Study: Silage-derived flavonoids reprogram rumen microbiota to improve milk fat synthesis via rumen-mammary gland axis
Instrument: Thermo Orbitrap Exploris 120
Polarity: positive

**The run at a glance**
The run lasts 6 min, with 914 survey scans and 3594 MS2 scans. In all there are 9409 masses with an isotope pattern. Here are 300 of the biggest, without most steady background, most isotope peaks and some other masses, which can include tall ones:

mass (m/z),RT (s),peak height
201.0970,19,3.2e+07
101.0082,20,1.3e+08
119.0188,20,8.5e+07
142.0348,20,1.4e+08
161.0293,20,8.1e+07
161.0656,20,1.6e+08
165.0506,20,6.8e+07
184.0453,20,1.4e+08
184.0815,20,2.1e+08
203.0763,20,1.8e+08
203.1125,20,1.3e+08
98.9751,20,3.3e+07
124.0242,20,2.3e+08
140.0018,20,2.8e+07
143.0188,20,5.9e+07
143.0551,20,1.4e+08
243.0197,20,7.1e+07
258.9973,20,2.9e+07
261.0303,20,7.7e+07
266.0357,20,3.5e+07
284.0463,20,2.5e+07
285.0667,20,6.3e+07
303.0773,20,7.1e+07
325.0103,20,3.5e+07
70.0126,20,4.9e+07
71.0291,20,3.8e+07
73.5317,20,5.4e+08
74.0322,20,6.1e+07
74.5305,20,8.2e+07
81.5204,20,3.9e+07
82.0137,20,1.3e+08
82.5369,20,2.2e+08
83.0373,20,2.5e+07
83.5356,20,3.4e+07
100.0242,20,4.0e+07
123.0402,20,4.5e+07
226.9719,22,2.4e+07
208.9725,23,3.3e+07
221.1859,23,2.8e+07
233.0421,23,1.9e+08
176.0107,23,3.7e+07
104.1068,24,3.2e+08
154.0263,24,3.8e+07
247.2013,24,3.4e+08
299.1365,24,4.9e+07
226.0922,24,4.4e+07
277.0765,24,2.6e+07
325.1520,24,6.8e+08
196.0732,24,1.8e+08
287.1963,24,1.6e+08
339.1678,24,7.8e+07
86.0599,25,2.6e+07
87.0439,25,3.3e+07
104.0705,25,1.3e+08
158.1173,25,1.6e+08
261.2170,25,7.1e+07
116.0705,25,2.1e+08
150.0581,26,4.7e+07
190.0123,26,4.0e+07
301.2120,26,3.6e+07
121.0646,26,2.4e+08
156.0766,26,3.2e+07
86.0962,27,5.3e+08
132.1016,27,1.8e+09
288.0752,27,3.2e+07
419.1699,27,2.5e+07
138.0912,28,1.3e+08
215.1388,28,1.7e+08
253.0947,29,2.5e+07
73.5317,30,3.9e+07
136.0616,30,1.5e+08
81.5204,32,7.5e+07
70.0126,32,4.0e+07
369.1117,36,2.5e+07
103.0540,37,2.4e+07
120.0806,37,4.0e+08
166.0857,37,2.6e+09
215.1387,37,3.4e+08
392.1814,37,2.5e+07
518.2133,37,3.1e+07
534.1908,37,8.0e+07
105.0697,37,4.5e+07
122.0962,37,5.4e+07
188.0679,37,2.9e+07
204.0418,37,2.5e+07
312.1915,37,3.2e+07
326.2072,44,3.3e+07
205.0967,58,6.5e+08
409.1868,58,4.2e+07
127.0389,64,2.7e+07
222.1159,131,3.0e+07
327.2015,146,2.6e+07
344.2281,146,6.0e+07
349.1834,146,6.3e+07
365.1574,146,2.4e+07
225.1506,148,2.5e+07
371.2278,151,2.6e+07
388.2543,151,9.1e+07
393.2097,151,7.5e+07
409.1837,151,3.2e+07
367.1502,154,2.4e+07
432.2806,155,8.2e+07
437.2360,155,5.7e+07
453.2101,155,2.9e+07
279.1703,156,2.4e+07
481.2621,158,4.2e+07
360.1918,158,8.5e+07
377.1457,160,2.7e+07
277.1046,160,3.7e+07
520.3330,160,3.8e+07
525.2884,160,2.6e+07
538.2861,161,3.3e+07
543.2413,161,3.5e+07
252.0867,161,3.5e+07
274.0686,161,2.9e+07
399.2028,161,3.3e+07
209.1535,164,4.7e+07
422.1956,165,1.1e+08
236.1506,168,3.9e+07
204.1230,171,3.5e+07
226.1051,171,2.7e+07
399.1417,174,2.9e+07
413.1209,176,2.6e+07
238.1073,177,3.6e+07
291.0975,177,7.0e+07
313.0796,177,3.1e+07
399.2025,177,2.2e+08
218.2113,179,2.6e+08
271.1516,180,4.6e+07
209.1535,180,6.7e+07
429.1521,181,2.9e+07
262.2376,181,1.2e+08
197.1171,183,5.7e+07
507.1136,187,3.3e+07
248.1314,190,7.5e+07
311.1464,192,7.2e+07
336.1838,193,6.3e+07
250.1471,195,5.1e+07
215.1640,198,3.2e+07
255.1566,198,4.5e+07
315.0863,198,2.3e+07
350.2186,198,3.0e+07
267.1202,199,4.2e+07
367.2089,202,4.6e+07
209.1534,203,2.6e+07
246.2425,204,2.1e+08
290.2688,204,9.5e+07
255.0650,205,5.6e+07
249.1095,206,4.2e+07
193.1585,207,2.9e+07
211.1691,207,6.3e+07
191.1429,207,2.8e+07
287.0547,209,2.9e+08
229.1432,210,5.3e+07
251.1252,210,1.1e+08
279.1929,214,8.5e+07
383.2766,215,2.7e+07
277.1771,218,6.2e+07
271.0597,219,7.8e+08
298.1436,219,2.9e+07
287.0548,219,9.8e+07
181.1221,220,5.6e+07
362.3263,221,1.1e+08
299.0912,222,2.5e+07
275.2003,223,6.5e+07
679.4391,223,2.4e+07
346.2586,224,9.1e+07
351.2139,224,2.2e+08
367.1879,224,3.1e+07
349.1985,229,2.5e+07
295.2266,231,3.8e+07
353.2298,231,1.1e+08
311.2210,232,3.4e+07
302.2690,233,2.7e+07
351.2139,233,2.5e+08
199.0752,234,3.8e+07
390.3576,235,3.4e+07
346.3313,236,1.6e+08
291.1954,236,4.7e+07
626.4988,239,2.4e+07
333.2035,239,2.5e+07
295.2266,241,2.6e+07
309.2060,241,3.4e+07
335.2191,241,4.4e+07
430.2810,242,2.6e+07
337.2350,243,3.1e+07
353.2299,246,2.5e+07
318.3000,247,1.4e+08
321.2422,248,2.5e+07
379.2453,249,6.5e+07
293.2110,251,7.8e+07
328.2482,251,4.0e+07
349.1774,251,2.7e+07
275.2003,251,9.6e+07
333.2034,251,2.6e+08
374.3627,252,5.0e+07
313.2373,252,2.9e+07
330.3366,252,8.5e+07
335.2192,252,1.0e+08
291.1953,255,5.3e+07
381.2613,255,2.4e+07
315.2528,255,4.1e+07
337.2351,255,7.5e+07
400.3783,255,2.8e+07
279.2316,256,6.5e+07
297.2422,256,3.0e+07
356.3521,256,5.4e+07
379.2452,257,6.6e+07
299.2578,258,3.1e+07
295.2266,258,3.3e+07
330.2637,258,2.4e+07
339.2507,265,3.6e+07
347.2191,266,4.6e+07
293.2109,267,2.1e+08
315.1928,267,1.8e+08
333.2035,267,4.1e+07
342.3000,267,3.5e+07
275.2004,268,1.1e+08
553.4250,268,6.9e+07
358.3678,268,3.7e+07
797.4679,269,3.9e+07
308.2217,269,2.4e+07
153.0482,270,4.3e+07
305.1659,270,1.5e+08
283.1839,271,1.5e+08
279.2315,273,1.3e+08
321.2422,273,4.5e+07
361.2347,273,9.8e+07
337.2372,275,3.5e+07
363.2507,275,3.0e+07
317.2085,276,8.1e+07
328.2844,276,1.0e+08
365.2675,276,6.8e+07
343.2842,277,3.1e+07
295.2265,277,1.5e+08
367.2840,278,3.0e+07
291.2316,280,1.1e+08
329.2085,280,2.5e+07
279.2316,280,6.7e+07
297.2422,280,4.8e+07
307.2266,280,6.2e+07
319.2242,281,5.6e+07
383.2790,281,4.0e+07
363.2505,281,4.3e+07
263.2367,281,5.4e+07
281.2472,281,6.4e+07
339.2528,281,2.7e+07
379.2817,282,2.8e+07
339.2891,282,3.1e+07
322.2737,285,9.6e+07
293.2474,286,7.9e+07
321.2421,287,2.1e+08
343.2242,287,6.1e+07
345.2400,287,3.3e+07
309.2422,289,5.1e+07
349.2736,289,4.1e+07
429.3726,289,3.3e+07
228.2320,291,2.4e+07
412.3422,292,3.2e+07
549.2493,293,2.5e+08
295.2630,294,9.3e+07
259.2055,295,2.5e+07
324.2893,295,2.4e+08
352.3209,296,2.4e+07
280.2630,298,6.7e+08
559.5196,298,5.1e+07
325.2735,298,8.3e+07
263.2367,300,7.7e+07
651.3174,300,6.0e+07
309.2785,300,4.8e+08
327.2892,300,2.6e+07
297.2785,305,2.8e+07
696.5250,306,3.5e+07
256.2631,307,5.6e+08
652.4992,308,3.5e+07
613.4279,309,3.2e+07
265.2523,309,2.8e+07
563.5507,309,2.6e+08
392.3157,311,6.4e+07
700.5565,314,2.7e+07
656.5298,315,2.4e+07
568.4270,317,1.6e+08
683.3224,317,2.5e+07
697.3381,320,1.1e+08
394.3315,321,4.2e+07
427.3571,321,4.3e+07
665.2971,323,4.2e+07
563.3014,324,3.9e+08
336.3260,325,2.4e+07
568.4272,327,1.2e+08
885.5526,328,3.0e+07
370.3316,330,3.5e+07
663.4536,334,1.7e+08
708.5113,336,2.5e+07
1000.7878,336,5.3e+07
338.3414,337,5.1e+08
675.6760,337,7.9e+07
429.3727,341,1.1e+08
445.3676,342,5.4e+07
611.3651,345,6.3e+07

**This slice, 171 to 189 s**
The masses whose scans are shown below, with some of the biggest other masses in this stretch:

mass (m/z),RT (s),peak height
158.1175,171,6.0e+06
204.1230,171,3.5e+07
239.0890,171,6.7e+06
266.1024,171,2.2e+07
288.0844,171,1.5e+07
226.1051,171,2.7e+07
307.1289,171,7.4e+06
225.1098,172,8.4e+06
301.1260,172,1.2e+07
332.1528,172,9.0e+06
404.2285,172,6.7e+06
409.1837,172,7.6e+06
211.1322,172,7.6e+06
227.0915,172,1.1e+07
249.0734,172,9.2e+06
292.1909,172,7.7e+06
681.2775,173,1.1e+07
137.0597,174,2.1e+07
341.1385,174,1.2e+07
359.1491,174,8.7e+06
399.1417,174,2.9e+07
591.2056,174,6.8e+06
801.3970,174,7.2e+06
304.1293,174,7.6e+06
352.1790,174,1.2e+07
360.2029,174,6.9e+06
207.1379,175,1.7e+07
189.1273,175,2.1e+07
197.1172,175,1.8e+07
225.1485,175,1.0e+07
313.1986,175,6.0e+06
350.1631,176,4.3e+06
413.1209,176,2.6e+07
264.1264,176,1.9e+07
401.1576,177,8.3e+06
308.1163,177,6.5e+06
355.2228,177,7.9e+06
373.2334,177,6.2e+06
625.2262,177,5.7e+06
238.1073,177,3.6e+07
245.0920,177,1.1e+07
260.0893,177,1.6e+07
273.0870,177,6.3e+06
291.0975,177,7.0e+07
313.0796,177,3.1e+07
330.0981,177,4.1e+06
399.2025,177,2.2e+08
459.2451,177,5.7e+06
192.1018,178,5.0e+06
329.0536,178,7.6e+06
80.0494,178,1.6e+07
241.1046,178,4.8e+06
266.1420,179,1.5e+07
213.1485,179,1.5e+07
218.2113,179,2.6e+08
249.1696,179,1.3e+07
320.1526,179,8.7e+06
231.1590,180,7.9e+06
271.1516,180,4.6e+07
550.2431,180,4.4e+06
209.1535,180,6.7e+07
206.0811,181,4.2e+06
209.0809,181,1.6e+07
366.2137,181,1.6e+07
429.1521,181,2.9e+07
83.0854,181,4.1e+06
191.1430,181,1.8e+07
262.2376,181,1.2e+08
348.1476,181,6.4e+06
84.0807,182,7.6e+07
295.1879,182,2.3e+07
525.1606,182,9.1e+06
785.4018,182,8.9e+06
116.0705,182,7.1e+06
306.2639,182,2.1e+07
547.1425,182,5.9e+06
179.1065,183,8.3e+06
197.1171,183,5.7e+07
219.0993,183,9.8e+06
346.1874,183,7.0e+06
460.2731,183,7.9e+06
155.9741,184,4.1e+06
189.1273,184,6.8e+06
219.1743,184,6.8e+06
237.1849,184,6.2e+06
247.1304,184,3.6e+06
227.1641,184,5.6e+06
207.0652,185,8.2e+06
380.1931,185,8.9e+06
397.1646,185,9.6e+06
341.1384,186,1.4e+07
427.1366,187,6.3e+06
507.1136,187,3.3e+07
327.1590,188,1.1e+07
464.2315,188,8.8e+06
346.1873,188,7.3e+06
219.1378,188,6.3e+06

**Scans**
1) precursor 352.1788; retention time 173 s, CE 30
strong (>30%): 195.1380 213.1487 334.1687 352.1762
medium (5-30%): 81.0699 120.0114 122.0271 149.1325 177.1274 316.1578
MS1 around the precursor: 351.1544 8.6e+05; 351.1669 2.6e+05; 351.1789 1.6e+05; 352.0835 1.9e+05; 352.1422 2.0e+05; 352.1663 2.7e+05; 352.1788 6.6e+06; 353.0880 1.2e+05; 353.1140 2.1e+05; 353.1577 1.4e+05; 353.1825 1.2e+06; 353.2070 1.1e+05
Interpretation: Likely formula C15H29NO6S ([M+H]+, ion C15H30NO6S+). Likely class: Carboxylic acids and derivatives.
Peaks: m/z 81.0699 C6H9+; m/z 120.0114 C3H6NO2S+; m/z 122.0271 C3H8NO2S+; m/z 149.1325 C11H17+; m/z 177.1274 C12H17O+; m/z 195.1380 C12H19O2+; m/z 213.1487 C12H21O3+; m/z 316.1578 C15H26NO4S+ (loss of 2 H2O); m/z 334.1687 C15H28NO5S+ (loss of H2O); m/z 352.1762 precursor

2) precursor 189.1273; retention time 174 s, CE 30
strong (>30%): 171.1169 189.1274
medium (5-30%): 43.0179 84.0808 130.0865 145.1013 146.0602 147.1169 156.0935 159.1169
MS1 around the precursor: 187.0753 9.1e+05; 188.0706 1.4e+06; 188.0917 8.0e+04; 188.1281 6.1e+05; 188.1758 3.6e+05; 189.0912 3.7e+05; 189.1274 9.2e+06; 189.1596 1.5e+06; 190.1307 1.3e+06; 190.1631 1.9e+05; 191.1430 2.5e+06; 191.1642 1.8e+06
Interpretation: Level 4: C13H17O+.
Peaks: m/z 43.0179 C2H3O+; m/z 145.1013 C11H13+ (loss of C2H4O); m/z 147.1169 C11H15+ (loss of C2H2O); m/z 156.0935 C12H12+•; m/z 159.1169 C12H15+ (loss of CH2O); m/z 171.1169 C13H15+ (loss of H2O); m/z 189.1274 precursor

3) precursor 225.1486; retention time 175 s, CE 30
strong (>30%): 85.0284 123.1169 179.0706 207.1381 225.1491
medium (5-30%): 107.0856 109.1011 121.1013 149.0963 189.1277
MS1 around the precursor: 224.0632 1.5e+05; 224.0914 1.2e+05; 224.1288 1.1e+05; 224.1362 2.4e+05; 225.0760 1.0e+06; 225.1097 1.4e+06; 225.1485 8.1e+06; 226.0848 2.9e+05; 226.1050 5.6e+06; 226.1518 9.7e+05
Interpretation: Composition C13H21O3+; not identified further.
Peaks: m/z 85.0284 C4H5O2+; m/z 107.0856 C8H11+; m/z 109.1011 C8H13+; m/z 121.1013 C9H13+; m/z 123.1169 C9H15+; m/z 149.0963 C10H13O+ (loss of C3H8O2); m/z 189.1277 C13H17O+ (loss of 2 H2O); m/z 207.1381 C13H19O2+ (loss of H2O); m/z 225.1491 precursor

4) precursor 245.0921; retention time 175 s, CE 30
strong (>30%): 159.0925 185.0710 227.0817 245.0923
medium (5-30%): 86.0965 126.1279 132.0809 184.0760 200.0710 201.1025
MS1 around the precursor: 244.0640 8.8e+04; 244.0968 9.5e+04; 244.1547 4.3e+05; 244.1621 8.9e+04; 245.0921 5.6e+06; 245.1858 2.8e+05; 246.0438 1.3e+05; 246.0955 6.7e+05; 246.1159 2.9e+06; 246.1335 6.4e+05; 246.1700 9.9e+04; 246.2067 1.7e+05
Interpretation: Composition C13H13N2O3+; not identified further. Possibly formed in the source.
Peaks: m/z 132.0809 C9H10N+; m/z 159.0925 C10H11N2+ (loss of C3H2O3); m/z 184.0760 C12H10NO+ (loss of CH3NO2); m/z 185.0710 C11H9N2O+ (loss of C2H4O2); m/z 200.0710 C12H10NO2+ (loss of CH3NO); m/z 201.1025 C12H13N2O+ (loss of CO2); m/z 227.0817 C13H11N2O2+ (loss of H2O); m/z 245.0923 precursor

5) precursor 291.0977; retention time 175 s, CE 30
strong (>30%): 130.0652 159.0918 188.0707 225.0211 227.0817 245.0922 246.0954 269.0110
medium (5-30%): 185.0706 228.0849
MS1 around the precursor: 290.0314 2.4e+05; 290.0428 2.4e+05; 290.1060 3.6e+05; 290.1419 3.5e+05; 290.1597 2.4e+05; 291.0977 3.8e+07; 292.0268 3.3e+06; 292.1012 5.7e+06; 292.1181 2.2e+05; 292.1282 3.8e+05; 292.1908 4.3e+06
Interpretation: [M+H]+ of C14H14N2O5; best candidate, uncertain: Malonyltryptophan, O=C(O)CC(=O)NC(Cc1c[nH]c2ccccc12)C(=O)O. Likely class: Carboxylic acids and derivatives.
Chance of each structure for C14H14N2O5 [M+H]+: Malonyltryptophan, O=C(O)CC(=O)NC(Cc1c[nH]c2ccccc12)C(=O)O: 0.59; none of these: 0.41
Peaks: m/z 130.0652 C9H8N+; m/z 159.0918 C10H11N2+; m/z 185.0706 C11H9N2O+; m/z 188.0707 C11H10NO2+; m/z 227.0817 C13H11N2O2+ (loss of CH2O2 + H2O); m/z 245.0922 C13H13N2O3+ (loss of CH2O2)

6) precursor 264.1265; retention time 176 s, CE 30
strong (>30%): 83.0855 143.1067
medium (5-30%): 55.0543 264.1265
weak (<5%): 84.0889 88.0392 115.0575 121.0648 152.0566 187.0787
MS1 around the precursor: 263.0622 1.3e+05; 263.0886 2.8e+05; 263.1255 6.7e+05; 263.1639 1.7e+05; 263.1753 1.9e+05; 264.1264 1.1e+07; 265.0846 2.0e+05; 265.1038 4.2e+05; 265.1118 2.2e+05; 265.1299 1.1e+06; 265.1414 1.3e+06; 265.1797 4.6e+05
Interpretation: Composition C11H22NO4S+; not identified further. Likely class: Carboxylic acids and derivatives.
Peaks: m/z 55.0543 C4H7+; m/z 83.0855 C6H11+; m/z 88.0392 C3H6NO2+; m/z 143.1067 C8H15O2+; m/z 264.1265 precursor

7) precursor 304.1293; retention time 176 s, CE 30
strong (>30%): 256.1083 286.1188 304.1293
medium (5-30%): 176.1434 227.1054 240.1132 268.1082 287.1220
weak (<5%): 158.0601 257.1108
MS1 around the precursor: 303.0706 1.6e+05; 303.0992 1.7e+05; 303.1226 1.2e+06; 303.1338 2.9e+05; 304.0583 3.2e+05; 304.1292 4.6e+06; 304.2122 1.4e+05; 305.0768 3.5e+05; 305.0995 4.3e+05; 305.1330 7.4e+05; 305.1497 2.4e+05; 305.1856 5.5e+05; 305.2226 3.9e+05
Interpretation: Best ion formula, uncertain: C15H18N3O4+.
Peaks: m/z 158.0601 C10H8NO+; m/z 176.1434 C12H18N+; m/z 240.1132 C14H14N3O+ (loss of CH2O2 + H2O); m/z 256.1083 C14H14N3O2+ (loss of CH4O2); m/z 268.1082 C15H14N3O2+ (loss of 2 H2O); m/z 286.1188 C15H16N3O3+ (loss of H2O); m/z 304.1293 precursor

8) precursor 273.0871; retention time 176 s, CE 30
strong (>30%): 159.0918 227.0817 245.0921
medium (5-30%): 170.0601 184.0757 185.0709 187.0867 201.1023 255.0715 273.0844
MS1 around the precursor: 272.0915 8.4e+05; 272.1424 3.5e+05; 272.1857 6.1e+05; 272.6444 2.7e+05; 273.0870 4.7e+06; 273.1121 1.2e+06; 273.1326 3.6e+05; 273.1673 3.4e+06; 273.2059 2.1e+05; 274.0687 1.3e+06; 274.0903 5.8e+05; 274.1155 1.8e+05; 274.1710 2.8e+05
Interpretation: Appears at about the same time as scan 5, and together they fit one molecule, C14H14N2O5, as [M+H]+ there and [M+H-H2O]+ here. So this ion is probably C14H13N2O4+.
Peaks: m/z 159.0918 C10H11N2+; m/z 170.0601 C11H8NO+; m/z 184.0757 C12H10NO+ (loss of C2H3NO3); m/z 185.0709 C11H9N2O+ (loss of C3H4O3); m/z 187.0867 C11H11N2O+ (loss of C3H2O3); m/z 201.1023 C12H13N2O+ (loss of C2O3); m/z 227.0817 C13H11N2O2+ (loss of CH2O2); m/z 245.0921 C13H13N2O3+ (loss of CO); m/z 273.0844 precursor

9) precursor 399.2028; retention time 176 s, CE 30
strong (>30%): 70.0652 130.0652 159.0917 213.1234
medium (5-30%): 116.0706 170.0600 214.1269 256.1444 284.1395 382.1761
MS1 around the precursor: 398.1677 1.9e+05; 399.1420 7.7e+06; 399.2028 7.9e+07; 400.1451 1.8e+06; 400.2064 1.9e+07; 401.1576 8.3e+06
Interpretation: Likely NC(Cc1c[nH]c2ccccc12)C(=O)N1CCCC1C(=O)N1CCCC1C(=O)O or a close isomer (C21H26N4O4, [M+H]+).
Peaks: m/z 70.0652 C4H8N+; m/z 116.0706 C5H10NO2+; m/z 130.0652 C9H8N+; m/z 159.0917 C10H11N2+; m/z 170.0600 C11H8NO+; m/z 213.1234 C10H17N2O3+; m/z 256.1444 C15H18N3O+; m/z 284.1395 C16H18N3O2+; m/z 382.1761 C21H24N3O4+ (loss of NH3)

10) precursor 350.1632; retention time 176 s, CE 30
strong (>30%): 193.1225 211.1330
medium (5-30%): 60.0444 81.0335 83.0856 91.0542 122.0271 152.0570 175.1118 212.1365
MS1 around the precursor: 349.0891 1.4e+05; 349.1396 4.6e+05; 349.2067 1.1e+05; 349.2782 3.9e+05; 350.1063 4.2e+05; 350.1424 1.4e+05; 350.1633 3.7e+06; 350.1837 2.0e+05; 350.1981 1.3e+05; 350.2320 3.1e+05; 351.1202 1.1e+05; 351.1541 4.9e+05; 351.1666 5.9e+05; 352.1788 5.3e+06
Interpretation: Small ions: 91.0542 C7H7+, 83.0856 C6H11+, 81.0335 C5H5O+, 60.0444 C2H6NO+. Candidate ion formulas, none certain: C15H28NO6S+ 0.27.

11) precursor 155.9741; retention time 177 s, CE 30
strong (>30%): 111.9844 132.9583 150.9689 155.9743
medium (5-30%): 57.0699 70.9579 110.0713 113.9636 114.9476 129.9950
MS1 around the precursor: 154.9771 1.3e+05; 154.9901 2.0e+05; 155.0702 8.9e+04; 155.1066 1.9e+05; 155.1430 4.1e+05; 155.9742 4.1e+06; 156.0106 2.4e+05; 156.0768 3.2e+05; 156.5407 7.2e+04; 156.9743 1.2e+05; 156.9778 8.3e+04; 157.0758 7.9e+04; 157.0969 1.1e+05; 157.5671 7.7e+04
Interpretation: Likely inorganic or metal-containing ion.

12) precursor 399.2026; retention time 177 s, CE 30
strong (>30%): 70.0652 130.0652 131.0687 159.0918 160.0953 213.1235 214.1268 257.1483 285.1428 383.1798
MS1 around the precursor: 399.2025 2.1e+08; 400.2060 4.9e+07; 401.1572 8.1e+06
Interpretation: Likely NC(Cc1c[nH]c2ccccc12)C(=O)N1CCCC1C(=O)N1CCCC1C(=O)O or a close isomer (C21H26N4O4, [M+H]+).
Peaks: m/z 70.0652 C4H8N+; m/z 130.0652 C9H8N+; m/z 159.0918 C10H11N2+; m/z 213.1235 C10H17N2O3+

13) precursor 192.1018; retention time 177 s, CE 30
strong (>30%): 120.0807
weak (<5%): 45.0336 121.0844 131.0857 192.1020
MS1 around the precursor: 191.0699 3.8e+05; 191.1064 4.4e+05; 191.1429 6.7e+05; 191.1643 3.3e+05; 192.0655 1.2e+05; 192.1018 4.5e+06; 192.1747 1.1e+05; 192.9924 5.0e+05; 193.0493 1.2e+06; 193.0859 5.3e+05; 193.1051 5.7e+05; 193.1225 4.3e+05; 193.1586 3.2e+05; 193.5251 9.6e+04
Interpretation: Composition C11H14NO2+; not identified further. Possibly formed in the source.
Peaks: m/z 120.0807 C8H10N+ (loss of C3H4O2); m/z 192.1020 precursor

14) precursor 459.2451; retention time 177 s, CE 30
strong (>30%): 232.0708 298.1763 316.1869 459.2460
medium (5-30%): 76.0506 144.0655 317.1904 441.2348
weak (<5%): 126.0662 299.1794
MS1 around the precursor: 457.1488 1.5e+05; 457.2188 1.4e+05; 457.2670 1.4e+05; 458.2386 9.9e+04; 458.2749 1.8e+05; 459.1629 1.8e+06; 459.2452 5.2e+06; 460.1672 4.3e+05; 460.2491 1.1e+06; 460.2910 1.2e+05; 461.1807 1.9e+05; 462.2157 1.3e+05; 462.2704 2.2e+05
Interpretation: Neutral losses: H2O to 441.2348. Small ions: 144.0655 C6H10NO3+.

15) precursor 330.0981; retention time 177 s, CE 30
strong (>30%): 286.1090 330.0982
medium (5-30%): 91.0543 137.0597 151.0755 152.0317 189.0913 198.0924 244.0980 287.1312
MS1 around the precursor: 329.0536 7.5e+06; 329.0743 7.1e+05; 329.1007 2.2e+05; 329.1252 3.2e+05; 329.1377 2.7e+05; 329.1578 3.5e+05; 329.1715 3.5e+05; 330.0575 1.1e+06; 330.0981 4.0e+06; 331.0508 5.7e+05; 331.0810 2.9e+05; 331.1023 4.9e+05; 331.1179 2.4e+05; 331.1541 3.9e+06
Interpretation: Neutral losses: CO2 to 286.1090, C3H2O3 to 244.0980. Candidate ion formulas, none certain: C12H21NNaO6S+ 0.52. The first would be C12H21NO6S as [M+Na]+. Under C12H21NNaO6S+: fragments: 286.1090 C11H21NNaO4S+, 244.0980 C9H19NNaO3S+, 198.0924 C8H17NNaOS+, 152.0317 C5H7NNaO3+, 151.0755 C9H11O2+, 137.0597 C8H9O2+, 91.0543 C7H7+.

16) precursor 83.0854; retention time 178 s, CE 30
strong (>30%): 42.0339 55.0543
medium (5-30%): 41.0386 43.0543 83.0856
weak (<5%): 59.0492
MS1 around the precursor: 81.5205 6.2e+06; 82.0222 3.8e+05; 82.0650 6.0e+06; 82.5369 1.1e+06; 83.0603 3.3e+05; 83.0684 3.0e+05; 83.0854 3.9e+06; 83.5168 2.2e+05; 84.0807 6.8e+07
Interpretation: Composition C6H11+; not identified further. Some main peaks are unassigned, so the spectrum may be mixed.

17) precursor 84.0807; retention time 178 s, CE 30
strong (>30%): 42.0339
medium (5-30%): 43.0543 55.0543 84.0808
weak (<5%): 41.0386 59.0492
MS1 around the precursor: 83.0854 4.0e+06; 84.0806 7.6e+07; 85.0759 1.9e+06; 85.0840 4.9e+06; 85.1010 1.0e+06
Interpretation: Likely formula C5H9N ([M+H]+, ion C5H10N+).
Chance of each structure for C5H9N [M+H]+: Isovaleronitrile, CC(C)CC#N: 0.32; none of these: 0.68
Peaks: m/z 41.0386 C3H5+ (loss of C2H5N); m/z 42.0339 C2H4N+ (loss of C3H6); m/z 43.0543 C3H7+ (loss of C2H3N); m/z 55.0543 C4H7+ (loss of CH3N); m/z 84.0808 precursor

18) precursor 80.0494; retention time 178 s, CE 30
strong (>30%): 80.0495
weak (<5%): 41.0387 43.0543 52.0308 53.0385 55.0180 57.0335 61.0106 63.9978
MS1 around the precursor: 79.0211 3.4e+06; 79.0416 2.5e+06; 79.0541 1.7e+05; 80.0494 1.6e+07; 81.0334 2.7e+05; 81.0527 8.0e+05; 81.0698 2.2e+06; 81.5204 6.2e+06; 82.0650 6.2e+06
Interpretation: Best ion formula, uncertain: C5H6N+.

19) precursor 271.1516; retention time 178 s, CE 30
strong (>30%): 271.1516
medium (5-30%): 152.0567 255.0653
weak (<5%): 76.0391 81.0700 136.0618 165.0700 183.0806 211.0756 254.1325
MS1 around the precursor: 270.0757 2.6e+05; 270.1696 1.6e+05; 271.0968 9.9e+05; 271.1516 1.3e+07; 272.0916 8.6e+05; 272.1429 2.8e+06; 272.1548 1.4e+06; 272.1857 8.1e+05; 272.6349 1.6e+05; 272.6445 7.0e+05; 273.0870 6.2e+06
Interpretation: Small ions: 136.0618 C5H6N5+, 81.0700 C6H9+, 76.0391 C2H6NO2+.

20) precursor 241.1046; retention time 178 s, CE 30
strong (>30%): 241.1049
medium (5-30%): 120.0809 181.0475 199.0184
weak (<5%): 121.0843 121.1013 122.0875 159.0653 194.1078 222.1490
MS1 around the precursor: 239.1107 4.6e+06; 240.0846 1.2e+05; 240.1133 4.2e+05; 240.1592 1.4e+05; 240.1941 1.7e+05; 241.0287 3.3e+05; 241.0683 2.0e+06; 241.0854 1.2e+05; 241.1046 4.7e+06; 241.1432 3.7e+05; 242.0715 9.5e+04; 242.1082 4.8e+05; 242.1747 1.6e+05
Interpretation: Small ions: 159.0653 C7H11O4+, 120.0809 C8H10N+.

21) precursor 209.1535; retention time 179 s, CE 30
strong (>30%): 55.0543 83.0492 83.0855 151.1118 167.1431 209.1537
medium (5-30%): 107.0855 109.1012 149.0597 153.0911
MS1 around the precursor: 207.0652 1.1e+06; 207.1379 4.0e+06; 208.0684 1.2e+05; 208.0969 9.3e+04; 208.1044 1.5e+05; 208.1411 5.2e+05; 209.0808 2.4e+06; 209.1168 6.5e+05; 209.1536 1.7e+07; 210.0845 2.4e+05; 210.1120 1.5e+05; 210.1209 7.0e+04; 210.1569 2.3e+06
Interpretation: Composition C13H21O2+; not identified further.
Peaks: m/z 55.0543 C4H7+; m/z 83.0492 C5H7O+; m/z 83.0855 C6H11+; m/z 107.0855 C8H11+; m/z 109.1012 C8H13+; m/z 151.1118 C10H15O+ (loss of C3H6O); m/z 153.0911 C9H13O2+ (loss of C4H8); m/z 167.1431 C11H19O+ (loss of C2H2O); m/z 209.1537 precursor

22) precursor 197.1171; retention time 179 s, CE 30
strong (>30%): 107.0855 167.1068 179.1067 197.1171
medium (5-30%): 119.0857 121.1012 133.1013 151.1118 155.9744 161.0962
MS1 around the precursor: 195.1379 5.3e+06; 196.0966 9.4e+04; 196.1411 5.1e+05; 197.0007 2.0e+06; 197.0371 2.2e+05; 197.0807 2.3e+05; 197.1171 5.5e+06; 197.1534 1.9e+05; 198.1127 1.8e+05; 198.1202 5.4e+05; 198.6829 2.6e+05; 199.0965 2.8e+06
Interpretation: Formula C11H16O3, ion [M+H]+. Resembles Loliolide (CC1(C)CC(O)CC2(C)OC(=O)C=C12) but not peak for peak; possibly an isomer.
Peaks: m/z 107.0855 C8H11+ (loss of C3H6O3); m/z 119.0857 C9H11+ (loss of C2H6O3); m/z 133.1013 C10H13+ (loss of CH2O2 + H2O); m/z 151.1118 C10H15O+ (loss of CH2O2); m/z 161.0962 C11H13O+ (loss of 2 H2O); m/z 179.1067 C11H15O2+ (loss of H2O); m/z 197.1171 precursor

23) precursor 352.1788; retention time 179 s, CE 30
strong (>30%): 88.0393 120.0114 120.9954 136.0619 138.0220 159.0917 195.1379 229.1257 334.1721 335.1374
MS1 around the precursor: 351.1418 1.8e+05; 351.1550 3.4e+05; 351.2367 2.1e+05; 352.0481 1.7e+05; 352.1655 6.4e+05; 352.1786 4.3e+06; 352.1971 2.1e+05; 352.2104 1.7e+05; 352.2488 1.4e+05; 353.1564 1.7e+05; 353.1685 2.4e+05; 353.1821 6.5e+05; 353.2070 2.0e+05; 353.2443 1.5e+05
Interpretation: Likely formula C15H29NO6S ([M+H]+, ion C15H30NO6S+). Likely class: Carboxylic acids and derivatives. A better scan would help confirm this.
Peaks: m/z 88.0393 C3H6NO2+; m/z 120.0114 C3H6NO2S+; m/z 120.9954 C3H5O3S+; m/z 138.0220 C3H8NO3S+; m/z 195.1379 C12H19O2+; m/z 229.1257 C12H21O2S+

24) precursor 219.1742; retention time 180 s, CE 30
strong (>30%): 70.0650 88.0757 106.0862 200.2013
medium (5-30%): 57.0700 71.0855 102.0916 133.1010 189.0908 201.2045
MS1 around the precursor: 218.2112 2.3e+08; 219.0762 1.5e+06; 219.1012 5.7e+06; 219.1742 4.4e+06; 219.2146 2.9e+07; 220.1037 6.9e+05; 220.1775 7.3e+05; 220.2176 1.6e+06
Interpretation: Small ions: 133.1010 C10H13+, 71.0855 C5H11+, 57.0700 C4H9+. The spectrum may be mixed.

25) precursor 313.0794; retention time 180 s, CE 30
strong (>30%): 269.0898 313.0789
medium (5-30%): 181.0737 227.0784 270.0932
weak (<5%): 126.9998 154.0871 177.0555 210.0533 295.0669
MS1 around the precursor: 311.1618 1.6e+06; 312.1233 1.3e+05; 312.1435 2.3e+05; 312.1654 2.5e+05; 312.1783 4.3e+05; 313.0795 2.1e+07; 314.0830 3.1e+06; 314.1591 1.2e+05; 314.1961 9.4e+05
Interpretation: Elutes with scan 5, and together they fit one molecule, C14H14N2O5, as [M+H]+ there and [M+Na]+ here. [M+Na]+ of C14H14N2O5; best candidate, uncertain: Malonyltryptophan, O=C(O)CC(=O)NC(Cc1c[nH]c2ccccc12)C(=O)O.
Chance of each structure for C14H14N2O5 [M+Na]+: Malonyltryptophan, O=C(O)CC(=O)NC(Cc1c[nH]c2ccccc12)C(=O)O: 0.61; none of these: 0.39
Peaks: m/z 177.0555 C10H9O3+; m/z 181.0737 C10H10N2Na+; m/z 227.0784 C11H12N2NaO2+ (loss of C3H2O3); m/z 269.0898 C13H14N2NaO3+ (loss of CO2); m/z 313.0789 precursor

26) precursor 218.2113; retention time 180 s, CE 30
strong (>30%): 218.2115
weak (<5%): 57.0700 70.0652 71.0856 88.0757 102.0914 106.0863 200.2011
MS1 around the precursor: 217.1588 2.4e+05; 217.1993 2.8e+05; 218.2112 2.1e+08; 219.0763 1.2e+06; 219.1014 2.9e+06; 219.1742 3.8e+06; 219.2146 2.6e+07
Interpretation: [M+H]+ of C12H27NO2; best candidate, uncertain: 2-[2-hydroxyethyl(octyl)amino]ethanol, CCCCCCCCN(CCO)CCO.
Chance of each structure: 2-[2-hydroxyethyl(octyl)amino]ethanol, CCCCCCCCN(CCO)CCO as [M+H]+: 0.60; Dodecanoic acid, CCCCCCCCCCCC(=O)O as [M+NH4]+: 0.07; none of these: 0.33
Peaks: m/z 57.0700 C4H9+; m/z 70.0652 C4H8N+; m/z 71.0856 C5H11+; m/z 88.0757 C4H10NO+; m/z 102.0914 C5H12NO+; m/z 106.0863 C4H12NO2+; m/z 200.2011 C12H26NO+ (loss of H2O); m/z 218.2115 precursor

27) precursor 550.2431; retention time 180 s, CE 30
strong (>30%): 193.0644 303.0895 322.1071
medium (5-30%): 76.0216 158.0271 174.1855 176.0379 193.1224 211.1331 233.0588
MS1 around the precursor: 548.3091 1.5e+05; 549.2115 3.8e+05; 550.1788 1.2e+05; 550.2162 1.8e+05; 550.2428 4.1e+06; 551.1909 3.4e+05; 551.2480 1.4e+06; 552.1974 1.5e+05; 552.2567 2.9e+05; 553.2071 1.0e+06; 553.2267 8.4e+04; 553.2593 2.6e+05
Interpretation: Small ions: 174.1855 C10H24NO+. Candidate ion formulas, none certain: C32H37FNO4S+ 0.25; C23H40N3O10S+ 0.11.

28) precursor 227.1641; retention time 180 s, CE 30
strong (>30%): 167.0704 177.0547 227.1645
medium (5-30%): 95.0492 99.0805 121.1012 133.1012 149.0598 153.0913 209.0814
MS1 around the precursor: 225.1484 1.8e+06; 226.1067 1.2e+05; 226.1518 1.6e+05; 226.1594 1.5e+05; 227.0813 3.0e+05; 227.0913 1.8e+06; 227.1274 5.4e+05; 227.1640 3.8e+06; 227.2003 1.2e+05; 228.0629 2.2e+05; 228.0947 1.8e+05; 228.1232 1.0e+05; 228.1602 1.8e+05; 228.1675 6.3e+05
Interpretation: Likely formula C13H22O3 ([M+H]+, ion C13H23O3+).
Peaks: m/z 95.0492 C6H7O+; m/z 99.0805 C6H11O+; m/z 121.1012 C9H13+; m/z 133.1012 C10H13+; m/z 153.0913 C9H13O2+ (loss of C4H10O); m/z 227.1645 precursor

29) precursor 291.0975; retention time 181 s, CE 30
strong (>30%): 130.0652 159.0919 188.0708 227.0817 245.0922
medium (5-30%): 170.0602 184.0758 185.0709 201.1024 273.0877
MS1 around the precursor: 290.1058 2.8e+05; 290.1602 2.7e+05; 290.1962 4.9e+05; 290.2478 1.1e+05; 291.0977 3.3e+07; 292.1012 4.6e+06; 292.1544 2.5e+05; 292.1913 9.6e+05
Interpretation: [M+H]+ of C14H14N2O5; best candidate, uncertain: Malonyltryptophan, O=C(O)CC(=O)NC(Cc1c[nH]c2ccccc12)C(=O)O.
Chance of each structure for C14H14N2O5 [M+H]+: Malonyltryptophan, O=C(O)CC(=O)NC(Cc1c[nH]c2ccccc12)C(=O)O: 0.68; none of these: 0.32
Peaks: m/z 130.0652 C9H8N+; m/z 159.0919 C10H11N2+; m/z 170.0602 C11H8NO+; m/z 184.0758 C12H10NO+; m/z 185.0709 C11H9N2O+; m/z 188.0708 C11H10NO2+; m/z 201.1024 C12H13N2O+ (loss of C2H2O4); m/z 227.0817 C13H11N2O2+ (loss of CH2O2 + H2O); m/z 245.0922 C13H13N2O3+ (loss of CH2O2); m/z 273.0877 C14H13N2O4+ (loss of H2O)

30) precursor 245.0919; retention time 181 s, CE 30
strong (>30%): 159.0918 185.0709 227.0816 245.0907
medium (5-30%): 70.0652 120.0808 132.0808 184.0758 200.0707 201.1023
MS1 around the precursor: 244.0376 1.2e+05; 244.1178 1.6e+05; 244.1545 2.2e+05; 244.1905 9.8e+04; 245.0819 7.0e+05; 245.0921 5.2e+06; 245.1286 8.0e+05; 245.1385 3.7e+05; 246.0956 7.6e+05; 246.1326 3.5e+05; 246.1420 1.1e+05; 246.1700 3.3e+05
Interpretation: Elutes with scan 5, which has this ion among its fragments, so it may be a piece broken off in the ion source. From this scan alone: Composition C13H13N2O3+; not identified further.
Peaks: m/z 70.0652 C4H8N+; m/z 120.0808 C8H10N+; m/z 132.0808 C9H10N+; m/z 159.0918 C10H11N2+ (loss of C3H2O3); m/z 184.0758 C12H10NO+ (loss of CH3NO2); m/z 185.0709 C11H9N2O+ (loss of C2H4O2); m/z 200.0707 C12H10NO2+ (loss of CH3NO); m/z 201.1023 C12H13N2O+ (loss of CO2); m/z 227.0816 C13H11N2O2+ (loss of H2O); m/z 245.0907 precursor

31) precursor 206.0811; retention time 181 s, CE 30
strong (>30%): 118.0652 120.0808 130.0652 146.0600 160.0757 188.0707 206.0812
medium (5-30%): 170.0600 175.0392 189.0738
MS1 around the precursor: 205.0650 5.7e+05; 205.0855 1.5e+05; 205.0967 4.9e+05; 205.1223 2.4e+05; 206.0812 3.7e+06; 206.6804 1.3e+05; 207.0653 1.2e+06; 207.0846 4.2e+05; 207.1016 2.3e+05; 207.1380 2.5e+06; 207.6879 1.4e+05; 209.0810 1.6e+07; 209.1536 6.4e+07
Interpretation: Tentative: Indolelactic acid (C11H11NO3, [M+H]+), O=C(O)C(O)Cc1c[nH]c2ccccc12, or a close isomer.
Peaks: m/z 118.0652 C8H8N+ (loss of C3H4O3); m/z 130.0652 C9H8N+ (loss of C2H4O3); m/z 146.0600 C9H8NO+ (loss of C2H4O2); m/z 160.0757 C10H10NO+ (loss of CH2O2); m/z 170.0600 C11H8NO+ (loss of 2 H2O); m/z 188.0707 C11H10NO2+ (loss of H2O); m/z 206.0812 precursor

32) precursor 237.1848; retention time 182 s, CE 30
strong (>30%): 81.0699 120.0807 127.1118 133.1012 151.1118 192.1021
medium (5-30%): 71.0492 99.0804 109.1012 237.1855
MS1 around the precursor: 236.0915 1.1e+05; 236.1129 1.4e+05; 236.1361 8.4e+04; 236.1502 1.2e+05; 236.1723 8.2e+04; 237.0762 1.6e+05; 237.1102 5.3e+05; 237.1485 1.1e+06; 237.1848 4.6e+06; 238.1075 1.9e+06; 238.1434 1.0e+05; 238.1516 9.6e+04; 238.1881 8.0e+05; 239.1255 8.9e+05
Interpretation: Small ions: 151.1118 C10H15O+, 133.1012 C10H13+, 127.1118 C8H15O+, 109.1012 C8H13+, 99.0804 C6H11O+, 81.0699 C6H9+, 71.0492 C4H7O+.

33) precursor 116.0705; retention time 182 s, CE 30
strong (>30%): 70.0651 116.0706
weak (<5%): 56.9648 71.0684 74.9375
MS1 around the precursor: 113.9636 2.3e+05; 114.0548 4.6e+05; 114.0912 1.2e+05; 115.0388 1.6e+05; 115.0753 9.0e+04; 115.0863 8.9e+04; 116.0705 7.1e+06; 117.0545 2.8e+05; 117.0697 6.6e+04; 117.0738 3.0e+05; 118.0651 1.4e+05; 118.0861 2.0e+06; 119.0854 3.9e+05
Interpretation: Composition C5H10NO2+; not identified further. Possibly formed in the source.
Peaks: m/z 70.0651 C4H8N+ (loss of CH2O2); m/z 116.0706 precursor

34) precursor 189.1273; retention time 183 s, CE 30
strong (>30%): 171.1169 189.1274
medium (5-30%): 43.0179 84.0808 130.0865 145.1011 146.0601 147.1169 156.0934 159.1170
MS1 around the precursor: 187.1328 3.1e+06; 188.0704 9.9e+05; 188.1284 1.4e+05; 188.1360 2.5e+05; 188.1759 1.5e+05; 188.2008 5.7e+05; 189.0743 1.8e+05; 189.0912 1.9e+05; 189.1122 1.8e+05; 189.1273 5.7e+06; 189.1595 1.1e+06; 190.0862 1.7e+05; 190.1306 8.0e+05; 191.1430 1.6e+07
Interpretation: Neutral losses: H2O to 171.1169, CH2O to 159.1170, C2H2O to 147.1169. Small ions: 171.1169 C13H15+, 159.1170 C12H15+, 147.1169 C11H15+, 145.1011 C11H13+, 43.0179 C2H3O+.

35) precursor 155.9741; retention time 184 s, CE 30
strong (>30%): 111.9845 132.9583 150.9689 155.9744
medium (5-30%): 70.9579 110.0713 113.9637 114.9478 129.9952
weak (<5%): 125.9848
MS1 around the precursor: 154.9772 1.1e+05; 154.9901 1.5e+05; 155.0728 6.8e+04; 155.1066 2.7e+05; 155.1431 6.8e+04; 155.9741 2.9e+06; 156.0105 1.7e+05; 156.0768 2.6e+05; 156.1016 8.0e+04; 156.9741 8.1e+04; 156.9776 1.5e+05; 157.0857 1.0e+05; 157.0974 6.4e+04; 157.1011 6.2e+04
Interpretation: Likely inorganic or metal-containing ion.

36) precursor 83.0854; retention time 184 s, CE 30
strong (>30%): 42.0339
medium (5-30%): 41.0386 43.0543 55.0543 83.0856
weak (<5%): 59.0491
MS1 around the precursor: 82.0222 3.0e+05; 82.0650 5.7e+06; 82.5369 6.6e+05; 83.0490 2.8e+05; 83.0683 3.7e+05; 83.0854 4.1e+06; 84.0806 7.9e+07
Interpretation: Composition C6H11+; not identified further. Some main peaks are unassigned, so the spectrum may be mixed.

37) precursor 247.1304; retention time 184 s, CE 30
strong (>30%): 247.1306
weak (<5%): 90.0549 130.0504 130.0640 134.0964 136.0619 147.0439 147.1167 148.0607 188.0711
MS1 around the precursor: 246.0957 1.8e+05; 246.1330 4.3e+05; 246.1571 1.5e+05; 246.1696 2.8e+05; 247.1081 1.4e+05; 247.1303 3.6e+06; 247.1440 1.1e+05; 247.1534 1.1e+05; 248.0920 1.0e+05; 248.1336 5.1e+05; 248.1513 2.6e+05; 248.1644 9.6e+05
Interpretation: Small ions: 148.0607 C5H10NO4+, 147.1167 C11H15+, 136.0619 C5H6N5+, 130.0504 C5H8NO3+, 90.0549 C3H8NO2+.

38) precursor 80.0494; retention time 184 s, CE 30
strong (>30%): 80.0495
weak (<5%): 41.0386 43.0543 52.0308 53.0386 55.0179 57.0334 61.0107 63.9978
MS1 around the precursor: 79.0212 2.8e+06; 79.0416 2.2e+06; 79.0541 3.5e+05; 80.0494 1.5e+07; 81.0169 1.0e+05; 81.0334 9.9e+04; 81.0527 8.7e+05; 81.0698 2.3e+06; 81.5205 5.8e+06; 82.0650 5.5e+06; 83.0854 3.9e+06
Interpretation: Best ion formula, uncertain: C5H6N+.

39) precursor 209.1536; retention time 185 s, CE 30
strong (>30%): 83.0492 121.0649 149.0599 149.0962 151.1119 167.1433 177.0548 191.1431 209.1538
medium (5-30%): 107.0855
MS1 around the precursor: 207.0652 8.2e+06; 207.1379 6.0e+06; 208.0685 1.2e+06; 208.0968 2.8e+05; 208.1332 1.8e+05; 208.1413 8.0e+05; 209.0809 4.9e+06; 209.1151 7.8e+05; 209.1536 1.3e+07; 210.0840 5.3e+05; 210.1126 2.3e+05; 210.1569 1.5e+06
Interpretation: Likely formula C13H20O2 ([M+H]+, ion C13H21O2+).
Chance of each structure for C13H20O2 [M+H]+: CC(=O)C=CC12OC1(C)CCCC2(C)C: 0.15; CC1CC=C2C(C)(C)CC(=O)CC2(C)O1: 0.04; none of these: 0.81
Peaks: m/z 83.0492 C5H7O+; m/z 107.0855 C8H11+; m/z 121.0649 C8H9O+ (loss of C5H12O); m/z 149.0962 C10H13O+ (loss of C3H8O); m/z 151.1119 C10H15O+ (loss of C3H6O); m/z 167.1433 C11H19O+ (loss of C2H2O); m/z 191.1431 C13H19O+ (loss of H2O); m/z 209.1538 precursor

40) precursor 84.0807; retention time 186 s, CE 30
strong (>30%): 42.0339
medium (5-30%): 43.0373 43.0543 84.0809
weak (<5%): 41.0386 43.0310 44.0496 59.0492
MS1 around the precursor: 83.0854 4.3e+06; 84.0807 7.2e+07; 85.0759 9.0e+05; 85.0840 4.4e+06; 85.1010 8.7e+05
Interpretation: Composition C5H10N+; not identified further.
Peaks: m/z 41.0386 C3H5+ (loss of C2H5N); m/z 42.0339 C2H4N+ (loss of C3H6); m/z 43.0543 C3H7+ (loss of C2H3N); m/z 84.0809 precursor

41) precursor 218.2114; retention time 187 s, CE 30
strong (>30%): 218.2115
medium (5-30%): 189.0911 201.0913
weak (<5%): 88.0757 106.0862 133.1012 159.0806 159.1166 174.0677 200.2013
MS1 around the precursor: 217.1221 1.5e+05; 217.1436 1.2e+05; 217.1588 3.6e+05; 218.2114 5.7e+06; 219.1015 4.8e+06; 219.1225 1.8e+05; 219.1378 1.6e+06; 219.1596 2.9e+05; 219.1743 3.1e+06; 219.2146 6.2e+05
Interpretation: Composition C12H28NO2+; not identified further. A better scan would help confirm this.

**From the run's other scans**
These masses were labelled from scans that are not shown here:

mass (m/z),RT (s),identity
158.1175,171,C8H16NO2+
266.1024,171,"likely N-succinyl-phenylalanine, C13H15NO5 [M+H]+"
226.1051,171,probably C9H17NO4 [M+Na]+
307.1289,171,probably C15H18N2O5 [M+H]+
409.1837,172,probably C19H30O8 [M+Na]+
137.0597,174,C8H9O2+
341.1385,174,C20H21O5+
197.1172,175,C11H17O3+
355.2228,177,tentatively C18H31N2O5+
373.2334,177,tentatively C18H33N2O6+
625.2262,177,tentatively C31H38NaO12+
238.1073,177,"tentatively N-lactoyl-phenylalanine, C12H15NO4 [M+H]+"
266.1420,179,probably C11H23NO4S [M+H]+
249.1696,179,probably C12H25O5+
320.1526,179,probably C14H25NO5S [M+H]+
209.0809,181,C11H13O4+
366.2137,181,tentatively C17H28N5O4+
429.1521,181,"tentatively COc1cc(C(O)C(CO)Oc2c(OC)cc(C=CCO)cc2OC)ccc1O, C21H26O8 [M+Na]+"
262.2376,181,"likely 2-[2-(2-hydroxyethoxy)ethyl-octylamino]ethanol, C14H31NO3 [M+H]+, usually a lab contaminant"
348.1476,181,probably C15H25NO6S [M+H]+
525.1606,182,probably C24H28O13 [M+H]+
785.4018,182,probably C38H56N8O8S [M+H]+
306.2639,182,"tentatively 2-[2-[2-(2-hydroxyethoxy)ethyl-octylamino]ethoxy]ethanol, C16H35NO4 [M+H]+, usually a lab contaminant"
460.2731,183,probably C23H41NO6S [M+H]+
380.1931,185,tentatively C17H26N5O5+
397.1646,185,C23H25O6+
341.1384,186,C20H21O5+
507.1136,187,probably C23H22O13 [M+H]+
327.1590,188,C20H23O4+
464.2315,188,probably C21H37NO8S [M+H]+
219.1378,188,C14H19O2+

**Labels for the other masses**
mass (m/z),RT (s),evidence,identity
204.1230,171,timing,probably [M+H]+ of the molecule that gives 226.1051 (C9H17NO4)
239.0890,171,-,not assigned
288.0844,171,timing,probably [M+Na]+ of the molecule that gives 266.1024 (likely N-succinyl-phenylalanine)
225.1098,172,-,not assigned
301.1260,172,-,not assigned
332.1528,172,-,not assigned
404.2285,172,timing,probably [M+NH4]+ of the molecule that gives 409.1837 (C19H30O8)
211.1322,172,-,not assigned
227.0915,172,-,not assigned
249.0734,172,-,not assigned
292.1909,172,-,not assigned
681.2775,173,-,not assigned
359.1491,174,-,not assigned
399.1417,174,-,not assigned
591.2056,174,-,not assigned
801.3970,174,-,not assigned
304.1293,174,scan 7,tentatively C15H18N3O4+
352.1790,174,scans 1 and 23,probably C15H29NO6S [M+H]+
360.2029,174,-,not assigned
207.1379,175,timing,probably an in-source fragment of the molecule that gives 225.1485 (C13H21O3+)
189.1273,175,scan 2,C13H17O+
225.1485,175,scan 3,C13H21O3+
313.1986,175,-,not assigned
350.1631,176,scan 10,not assigned
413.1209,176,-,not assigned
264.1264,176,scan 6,C11H22NO4S+
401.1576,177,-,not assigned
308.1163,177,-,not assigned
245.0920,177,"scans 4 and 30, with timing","C13H13N2O3+, probably an in-source fragment of the molecule that gives 291.0975 (tentatively Malonyltryptophan)"
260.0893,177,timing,probably [M+Na]+ of the molecule that gives 238.1073 (tentatively N-lactoyl-phenylalanine)
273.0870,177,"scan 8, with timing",probably [M+H-H2O]+ of the molecule that gives 291.0975 (tentatively Malonyltryptophan)
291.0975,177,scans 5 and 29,"tentatively Malonyltryptophan, C14H14N2O5 [M+H]+"
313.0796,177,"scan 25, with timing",probably [M+Na]+ of the molecule that gives 291.0975 (tentatively Malonyltryptophan)
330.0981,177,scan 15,not assigned
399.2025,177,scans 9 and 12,"likely NC(Cc1c[nH]c2ccccc12)C(=O)N1CCCC1C(=O)N1CCCC1C(=O)O or an isomer, C21H26N4O4 [M+H]+"
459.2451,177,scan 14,not assigned
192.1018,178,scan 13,C11H14NO2+
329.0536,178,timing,probably [M+K]+ of the molecule that gives 291.0975 (tentatively Malonyltryptophan)
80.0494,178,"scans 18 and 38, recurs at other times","tentatively C5H6N+ (perhaps background, or a peak's tail)"
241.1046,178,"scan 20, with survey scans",probably an isotope peak of 238.1073
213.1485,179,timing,probably [M+H-2H2O]+ of the molecule that gives 249.1696 (C12H24O5)
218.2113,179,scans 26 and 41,"tentatively 2-[2-hydroxyethyl(octyl)amino]ethanol, C12H27NO2 [M+H]+, usually a lab contaminant"
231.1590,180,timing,probably [M+H-H2O]+ of the molecule that gives 249.1696 (C12H24O5)
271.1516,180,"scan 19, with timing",probably [M+Na]+ of the molecule that gives 249.1696 (C12H24O5)
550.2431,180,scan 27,not assigned
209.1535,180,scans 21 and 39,probably C13H20O2 [M+H]+
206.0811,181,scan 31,"tentatively Indolelactic acid or an isomer, C11H11NO3 [M+H]+"
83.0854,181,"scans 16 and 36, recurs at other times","probably C6H11+ (the spectrum may be mixed) (perhaps background, or a peak's tail)"
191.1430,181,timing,probably [M+H-H2O]+ of the molecule that gives 209.1535 (C13H20O2)
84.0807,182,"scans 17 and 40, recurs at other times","probably C5H9N [M+H]+ (perhaps background, or a peak's tail)"
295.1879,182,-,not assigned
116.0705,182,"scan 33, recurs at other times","C5H10NO2+ (perhaps background, or a peak's tail)"
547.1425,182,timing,probably [M+Na]+ of the molecule that gives 525.1606 (C24H28O13)
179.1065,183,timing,probably [M+H-H2O]+ of the molecule that gives 197.1171 (tentatively Loliolide or an isomer)
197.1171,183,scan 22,"tentatively Loliolide or an isomer, C11H16O3 [M+H]+"
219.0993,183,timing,probably [M+Na]+ of the molecule that gives 197.1171 (tentatively Loliolide or an isomer)
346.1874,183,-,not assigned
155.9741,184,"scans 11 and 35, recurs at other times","probably an inorganic or metal-containing ion (perhaps background, or a peak's tail)"
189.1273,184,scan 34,not assigned
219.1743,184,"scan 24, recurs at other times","not assigned (perhaps background, or a peak's tail)"
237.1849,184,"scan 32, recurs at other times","not assigned (perhaps background, or a peak's tail)"
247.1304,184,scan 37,not assigned
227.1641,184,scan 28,probably C13H22O3 [M+H]+
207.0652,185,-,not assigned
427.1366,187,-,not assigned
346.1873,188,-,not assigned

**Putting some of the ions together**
- At 171 s, 2 masses probably come from one molecule, likely N-succinyl-phenylalanine (C13H15NO5): 266.1024 [M+H]+ and 288.0844 [M+Na]+.
- At 171 s, 2 masses probably come from one molecule, C9H17NO4: 226.1051 [M+Na]+ and 204.1230 [M+H]+.
- At 172 s, 2 masses probably come from one molecule, C19H30O8: 409.1837 [M+Na]+ and 404.2285 [M+NH4]+.
- At 177 s, 5 masses probably come from one molecule, tentatively Malonyltryptophan (C14H14N2O5): 291.0975 [M+H]+, 313.0796 [M+Na]+, 329.0536 [M+K]+, 273.0870 [M+H-H2O]+ and 245.0920 fragment.
- At 177 s, 2 masses probably come from one molecule, tentatively N-lactoyl-phenylalanine (C12H15NO4): 238.1073 [M+H]+ and 260.0893 [M+Na]+.
- At 179 s, 4 masses probably come from one molecule, C12H24O5: 249.1696 [M+H]+, 271.1516 [M+Na]+, 231.1590 [M+H-H2O]+ and 213.1485 [M+H-2H2O]+.
- At 180 s, 2 masses probably come from one molecule, C13H20O2: 209.1535 [M+H]+ and 191.1430 [M+H-H2O]+.
- At 182 s, 2 masses probably come from one molecule, C24H28O13: 525.1606 [M+H]+ and 547.1425 [M+Na]+.
- At 183 s, 3 masses probably come from one molecule, tentatively Loliolide or an isomer (C11H16O3): 197.1171 [M+H]+, 219.0993 [M+Na]+ and 179.1065 [M+H-H2O]+.